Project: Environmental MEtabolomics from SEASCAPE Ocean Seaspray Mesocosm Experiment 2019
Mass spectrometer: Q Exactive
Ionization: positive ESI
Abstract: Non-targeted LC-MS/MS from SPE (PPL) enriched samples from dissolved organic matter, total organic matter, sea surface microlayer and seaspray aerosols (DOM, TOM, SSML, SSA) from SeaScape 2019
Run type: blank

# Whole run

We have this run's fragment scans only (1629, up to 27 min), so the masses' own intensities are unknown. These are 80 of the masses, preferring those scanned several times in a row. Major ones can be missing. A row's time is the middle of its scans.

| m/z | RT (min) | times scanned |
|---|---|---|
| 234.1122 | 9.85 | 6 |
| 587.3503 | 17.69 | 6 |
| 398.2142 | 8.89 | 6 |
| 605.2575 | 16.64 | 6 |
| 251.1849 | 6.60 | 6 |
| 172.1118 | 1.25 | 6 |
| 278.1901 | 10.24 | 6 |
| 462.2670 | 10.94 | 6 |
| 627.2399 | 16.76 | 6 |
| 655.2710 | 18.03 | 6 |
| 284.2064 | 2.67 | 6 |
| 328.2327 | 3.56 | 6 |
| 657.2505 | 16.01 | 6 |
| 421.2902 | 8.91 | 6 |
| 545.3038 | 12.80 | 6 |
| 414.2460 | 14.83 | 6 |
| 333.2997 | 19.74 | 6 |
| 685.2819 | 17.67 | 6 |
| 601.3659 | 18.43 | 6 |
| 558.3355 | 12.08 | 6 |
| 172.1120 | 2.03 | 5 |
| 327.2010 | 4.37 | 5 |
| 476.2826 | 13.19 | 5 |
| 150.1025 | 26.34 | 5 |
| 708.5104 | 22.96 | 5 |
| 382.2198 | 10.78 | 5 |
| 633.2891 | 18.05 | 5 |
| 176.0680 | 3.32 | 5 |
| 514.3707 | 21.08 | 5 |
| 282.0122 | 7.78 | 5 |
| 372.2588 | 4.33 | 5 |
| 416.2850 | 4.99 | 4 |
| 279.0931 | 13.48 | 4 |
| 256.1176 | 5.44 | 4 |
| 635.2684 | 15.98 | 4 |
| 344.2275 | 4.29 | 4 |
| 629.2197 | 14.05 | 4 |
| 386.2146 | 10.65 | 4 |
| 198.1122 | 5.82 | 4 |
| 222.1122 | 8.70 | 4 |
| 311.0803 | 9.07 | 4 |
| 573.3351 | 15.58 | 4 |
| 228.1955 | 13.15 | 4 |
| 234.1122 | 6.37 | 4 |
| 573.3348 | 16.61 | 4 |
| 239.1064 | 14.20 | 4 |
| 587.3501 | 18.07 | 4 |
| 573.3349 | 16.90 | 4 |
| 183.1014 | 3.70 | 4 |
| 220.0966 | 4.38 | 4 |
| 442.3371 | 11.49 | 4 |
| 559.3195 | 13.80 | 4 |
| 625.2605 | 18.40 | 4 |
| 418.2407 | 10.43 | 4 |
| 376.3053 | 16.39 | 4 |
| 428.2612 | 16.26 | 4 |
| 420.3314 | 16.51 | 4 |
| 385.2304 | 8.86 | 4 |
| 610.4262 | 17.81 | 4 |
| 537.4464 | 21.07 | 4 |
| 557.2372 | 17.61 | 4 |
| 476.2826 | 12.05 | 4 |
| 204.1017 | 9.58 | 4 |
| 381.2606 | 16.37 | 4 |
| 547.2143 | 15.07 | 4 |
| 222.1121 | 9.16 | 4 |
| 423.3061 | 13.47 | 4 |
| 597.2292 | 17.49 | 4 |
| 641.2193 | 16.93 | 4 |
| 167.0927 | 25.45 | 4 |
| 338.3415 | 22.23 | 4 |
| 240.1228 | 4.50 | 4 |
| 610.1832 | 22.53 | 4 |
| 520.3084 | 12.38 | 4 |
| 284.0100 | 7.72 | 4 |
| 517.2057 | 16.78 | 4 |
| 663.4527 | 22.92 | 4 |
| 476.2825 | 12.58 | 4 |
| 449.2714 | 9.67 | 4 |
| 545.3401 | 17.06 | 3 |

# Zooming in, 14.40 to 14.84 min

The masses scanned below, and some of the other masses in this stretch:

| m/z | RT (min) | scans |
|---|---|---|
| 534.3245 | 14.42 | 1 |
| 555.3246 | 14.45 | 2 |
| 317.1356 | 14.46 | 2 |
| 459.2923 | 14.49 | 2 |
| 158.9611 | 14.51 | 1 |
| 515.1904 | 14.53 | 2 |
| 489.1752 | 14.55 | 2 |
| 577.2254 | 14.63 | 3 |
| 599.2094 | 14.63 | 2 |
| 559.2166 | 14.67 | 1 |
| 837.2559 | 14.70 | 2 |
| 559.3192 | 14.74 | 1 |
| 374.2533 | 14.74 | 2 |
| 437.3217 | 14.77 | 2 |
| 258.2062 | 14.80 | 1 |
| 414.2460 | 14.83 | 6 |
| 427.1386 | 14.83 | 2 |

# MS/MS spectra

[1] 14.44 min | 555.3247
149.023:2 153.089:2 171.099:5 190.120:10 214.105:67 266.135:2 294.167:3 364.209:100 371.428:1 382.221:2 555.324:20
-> Likely formula C26H48N2O9 ([M+Na]+, ion C26H48N2NaO9+). Confidence 0.85.
Peaks: 171.099 = C7H16NaO3+; 190.120 = C10H17NNaO+; 214.105 = C8H17NNaO4+; 364.209 = C18H31NNaO5+ loss of C8H17NO4; 555.324 = precursor

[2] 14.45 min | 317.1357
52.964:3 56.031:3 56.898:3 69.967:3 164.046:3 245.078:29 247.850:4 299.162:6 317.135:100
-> Best ion formula, uncertain: C16H22NaO5+. Confidence 0.82.
Peaks: 164.046 = C9H8O3+•; 245.078 = C12H14NaO4+ loss of C4H8O; 317.135 = precursor

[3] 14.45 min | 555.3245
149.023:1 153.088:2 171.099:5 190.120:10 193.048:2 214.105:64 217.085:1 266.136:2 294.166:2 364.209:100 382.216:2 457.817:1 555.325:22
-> Likely formula C26H48N2O9 ([M+Na]+, ion C26H48N2NaO9+). Confidence 0.85.
Peaks: 171.099 = C7H16NaO3+; 190.120 = C10H17NNaO+; 214.105 = C8H17NNaO4+; 364.209 = C18H31NNaO5+ loss of C8H17NO4; 555.325 = precursor

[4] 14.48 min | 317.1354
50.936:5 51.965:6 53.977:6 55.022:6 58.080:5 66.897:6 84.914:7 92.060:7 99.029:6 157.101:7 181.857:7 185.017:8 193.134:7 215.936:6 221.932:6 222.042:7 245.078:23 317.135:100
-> Best ion formula, uncertain: C16H22NaO5+. A better scan would help confirm this.

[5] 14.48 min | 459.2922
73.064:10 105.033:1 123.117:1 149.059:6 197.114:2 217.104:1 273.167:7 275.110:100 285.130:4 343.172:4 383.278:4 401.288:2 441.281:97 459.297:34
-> Likely formula C22H44O8 ([M+Na]+, ion C22H44NaO8+). Confidence 0.82.
Peaks: 73.064 = C4H9O+; 149.059 = C9H9O2+; 273.167 = C12H26NaO5+ loss of C10H18O3; 275.110 = C10H20NaO7+ loss of C12H24O; 285.130 = C12H22NaO6+ loss of C10H22O2; 343.172 = C15H28NaO7+ loss of C7H16O; 441.281 = C22H42NaO7+ loss of H2O; 459.297 = precursor

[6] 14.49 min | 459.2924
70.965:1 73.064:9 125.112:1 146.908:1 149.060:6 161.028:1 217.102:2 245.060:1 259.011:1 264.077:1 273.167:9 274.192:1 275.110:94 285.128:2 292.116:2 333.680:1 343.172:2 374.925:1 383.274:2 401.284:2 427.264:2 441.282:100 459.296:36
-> Likely formula C22H44O8 ([M+Na]+, ion C22H44NaO8+). Confidence 0.82.
Peaks: 73.064 = C4H9O+; 149.060 = C9H9O2+; 273.167 = C12H26NaO5+ loss of C10H18O3; 275.110 = C10H20NaO7+ loss of C12H24O; 441.282 = C22H42NaO7+ loss of H2O; 459.296 = precursor

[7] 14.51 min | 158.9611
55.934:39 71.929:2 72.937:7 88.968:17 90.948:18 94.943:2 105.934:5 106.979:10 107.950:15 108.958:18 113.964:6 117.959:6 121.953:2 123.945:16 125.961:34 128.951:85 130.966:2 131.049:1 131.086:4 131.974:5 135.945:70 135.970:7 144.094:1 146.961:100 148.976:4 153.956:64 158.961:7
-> Likely inorganic or metal-containing ion. Confidence 0.80.

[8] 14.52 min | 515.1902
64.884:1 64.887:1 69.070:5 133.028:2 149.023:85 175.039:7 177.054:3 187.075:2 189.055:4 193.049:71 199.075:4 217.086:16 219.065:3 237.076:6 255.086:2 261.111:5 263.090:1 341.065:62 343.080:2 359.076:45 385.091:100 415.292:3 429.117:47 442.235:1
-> Best ion formula, uncertain: C27H31O10+. Confidence 0.55.
Peaks: 69.070 = C5H9+; 149.023 = C8H5O3+; 175.039 = C10H7O3+; 193.049 = C10H9O4+; 217.086 = C13H13O3+; 237.076 = C12H13O5+; 261.111 = C15H17O4+; 341.065 = C18H13O7+ loss of C9H18O3; 359.076 = C18H15O8+ loss of C9H16O2; 385.091 = C20H17O8+ loss of C7H14O2; 429.117 = C22H21O9+ loss of C5H10O

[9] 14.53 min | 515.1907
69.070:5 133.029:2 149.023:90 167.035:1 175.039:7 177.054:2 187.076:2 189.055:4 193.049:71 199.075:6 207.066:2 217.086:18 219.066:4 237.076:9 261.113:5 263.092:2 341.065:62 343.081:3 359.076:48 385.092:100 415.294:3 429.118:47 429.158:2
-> Best ion formula, uncertain: C27H31O10+. Confidence 0.55.
Peaks: 69.070 = C5H9+; 149.023 = C8H5O3+; 175.039 = C10H7O3+; 189.055 = C11H9O3+; 193.049 = C10H9O4+; 199.075 = C13H11O2+; 217.086 = C13H13O3+; 237.076 = C12H13O5+; 341.065 = C18H13O7+ loss of C9H18O3; 359.076 = C18H15O8+ loss of C9H16O2; 385.092 = C20H17O8+ loss of C7H14O2; 429.118 = C22H21O9+ loss of C5H10O

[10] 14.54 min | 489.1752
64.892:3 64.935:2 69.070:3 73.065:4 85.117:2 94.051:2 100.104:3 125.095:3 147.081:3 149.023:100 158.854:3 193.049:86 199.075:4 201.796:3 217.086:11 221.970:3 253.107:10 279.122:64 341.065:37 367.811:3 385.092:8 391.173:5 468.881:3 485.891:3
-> Likely formula C25H28O10 ([M+H]+, ion C25H29O10+). Confidence 0.85. Likely class: Benzene and substituted derivatives.
Peaks: 149.023 = C8H5O3+; 193.049 = C10H9O4+; 199.075 = C13H11O2+; 217.086 = C13H13O3+; 253.107 = C13H17O5+; 279.122 = C15H19O5+; 341.065 = C18H13O7+ loss of C7H16O3

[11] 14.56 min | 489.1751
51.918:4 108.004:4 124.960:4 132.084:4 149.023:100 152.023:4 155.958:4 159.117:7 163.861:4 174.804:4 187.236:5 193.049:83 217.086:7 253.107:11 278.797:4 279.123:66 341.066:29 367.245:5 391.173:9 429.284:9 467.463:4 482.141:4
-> Likely formula C25H28O10 ([M+H]+, ion C25H29O10+). Confidence 0.83.
Peaks: 149.023 = C8H5O3+; 159.117 = C12H15+; 193.049 = C10H9O4+; 217.086 = C13H13O3+; 253.107 = C13H17O5+; 279.123 = C15H19O5+; 341.066 = C18H13O7+ loss of C7H16O3; 391.173 = C21H27O7+ loss of C4H2O3

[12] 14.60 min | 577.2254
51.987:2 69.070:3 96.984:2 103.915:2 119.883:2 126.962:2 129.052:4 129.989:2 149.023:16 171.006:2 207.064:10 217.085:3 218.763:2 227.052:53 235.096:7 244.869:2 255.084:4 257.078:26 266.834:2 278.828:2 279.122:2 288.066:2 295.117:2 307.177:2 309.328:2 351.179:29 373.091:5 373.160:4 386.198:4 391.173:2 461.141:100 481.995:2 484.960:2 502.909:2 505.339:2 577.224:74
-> Likely formula C27H38O12 ([M+Na]+, ion C27H38NaO12+). A better scan would help confirm this. Confidence 0.86.
Peaks: 129.052 = C4H10NaO3+; 149.023 = C8H5O3+; 207.064 = C11H11O4+; 227.052 = C8H12NaO6+; 235.096 = C13H15O4+; 255.084 = C10H16NaO6+; 257.078 = C13H14NaO4+; 351.179 = C19H27O6+; 373.160 = C19H26NaO6+; 461.141 = C21H26NaO10+ loss of C6H12O2; 577.224 = precursor

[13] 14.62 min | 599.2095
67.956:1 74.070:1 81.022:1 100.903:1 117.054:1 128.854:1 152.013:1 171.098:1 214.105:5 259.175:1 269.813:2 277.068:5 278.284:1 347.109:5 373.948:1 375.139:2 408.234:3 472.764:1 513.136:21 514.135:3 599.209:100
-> Appears at about the same time as scan 12, and the two masses fit one molecule, C27H38O12, as [M+Na]+ there and [M+2Na-H]+ here. From this scan alone: Best ion formula, uncertain: C29H36NaO12+. A better scan would help confirm this. Confidence 0.79.
Peaks: 117.054 = C5H9O3+; 171.098 = C7H16NaO3+; 277.068 = C12H14NaO6+; 347.109 = C16H20NaO7+; 513.136 = C24H26NaO11+ loss of C5H10O; 599.209 = precursor

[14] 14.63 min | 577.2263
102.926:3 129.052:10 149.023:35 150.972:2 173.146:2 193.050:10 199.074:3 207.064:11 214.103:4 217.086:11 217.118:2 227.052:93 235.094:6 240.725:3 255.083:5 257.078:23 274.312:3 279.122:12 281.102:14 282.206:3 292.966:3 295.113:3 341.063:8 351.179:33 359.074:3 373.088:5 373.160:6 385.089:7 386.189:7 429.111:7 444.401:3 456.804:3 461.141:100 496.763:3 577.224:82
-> Best ion formula, uncertain: C27H38NaO12+. A better scan would help confirm this. Confidence 0.73.
Peaks: 129.052 = C4H10NaO3+; 149.023 = C8H5O3+; 193.050 = C10H9O4+; 217.086 = C13H13O3+; 227.052 = C8H12NaO6+; 235.094 = C11H16NaO4+; 255.083 = C10H16NaO6+; 257.078 = C13H14NaO4+; 279.122 = C15H19O5+; 281.102 = C14H17O6+; 341.063 = C16H14NaO7+; 351.179 = C19H27O6+; 373.088 = C17H18NaO8+; 385.089 = C18H18NaO8+ loss of C9H20O4; 461.141 = C21H26NaO10+ loss of C6H12O2; 577.224 = precursor

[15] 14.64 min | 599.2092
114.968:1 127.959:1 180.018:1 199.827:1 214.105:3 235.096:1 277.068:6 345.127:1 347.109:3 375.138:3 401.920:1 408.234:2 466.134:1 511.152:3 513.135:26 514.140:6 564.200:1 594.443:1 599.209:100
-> Appears at about the same time as scan 12, and the two masses fit one molecule, C27H38O12, as [M+Na]+ there and [M+2Na-H]+ here. Going by this scan only: Best ion formula, uncertain: C29H36NaO12+. A better scan would help confirm this. Confidence 0.79.
Peaks: 277.068 = C12H14NaO6+; 347.109 = C16H20NaO7+; 513.135 = C24H26NaO11+ loss of C5H10O; 599.209 = precursor

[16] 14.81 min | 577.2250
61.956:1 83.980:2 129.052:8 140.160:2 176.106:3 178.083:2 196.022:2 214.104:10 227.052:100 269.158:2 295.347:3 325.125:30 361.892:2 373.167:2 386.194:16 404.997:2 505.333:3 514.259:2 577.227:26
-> Likely formula C27H38O12 ([M+Na]+, ion C27H38NaO12+). Confidence 0.90.
Peaks: 129.052 = C4H10NaO3+; 227.052 = C8H12NaO6+; 325.125 = C14H22NaO7+; 386.194 = C19H30O8+•; 577.227 = precursor

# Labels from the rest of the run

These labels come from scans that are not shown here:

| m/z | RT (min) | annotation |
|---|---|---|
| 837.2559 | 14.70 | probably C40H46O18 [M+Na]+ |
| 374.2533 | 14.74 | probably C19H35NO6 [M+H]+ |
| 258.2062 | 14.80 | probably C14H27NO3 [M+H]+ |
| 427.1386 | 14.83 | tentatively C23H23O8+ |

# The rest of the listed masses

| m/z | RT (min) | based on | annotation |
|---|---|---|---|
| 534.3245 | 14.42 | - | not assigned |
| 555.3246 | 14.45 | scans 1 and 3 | probably C26H48N2O9 [M+Na]+ |
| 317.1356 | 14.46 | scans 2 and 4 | tentatively C16H22NaO5+ |
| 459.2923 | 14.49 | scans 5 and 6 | probably C22H44O8 [M+Na]+ |
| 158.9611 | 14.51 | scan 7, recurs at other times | probably an inorganic or metal-containing ion (perhaps background, or a peak's tail) |
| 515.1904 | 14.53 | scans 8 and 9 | tentatively C27H31O10+ |
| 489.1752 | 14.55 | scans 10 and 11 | probably C25H28O10 [M+H]+ |
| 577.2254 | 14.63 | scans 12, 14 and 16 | probably C27H38O12 [M+Na]+ |
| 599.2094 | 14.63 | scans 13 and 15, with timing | tentatively C29H36NaO12+, though it may just be [M+2Na-H]+ of the molecule that gives 577.2254 (C27H38O12) |
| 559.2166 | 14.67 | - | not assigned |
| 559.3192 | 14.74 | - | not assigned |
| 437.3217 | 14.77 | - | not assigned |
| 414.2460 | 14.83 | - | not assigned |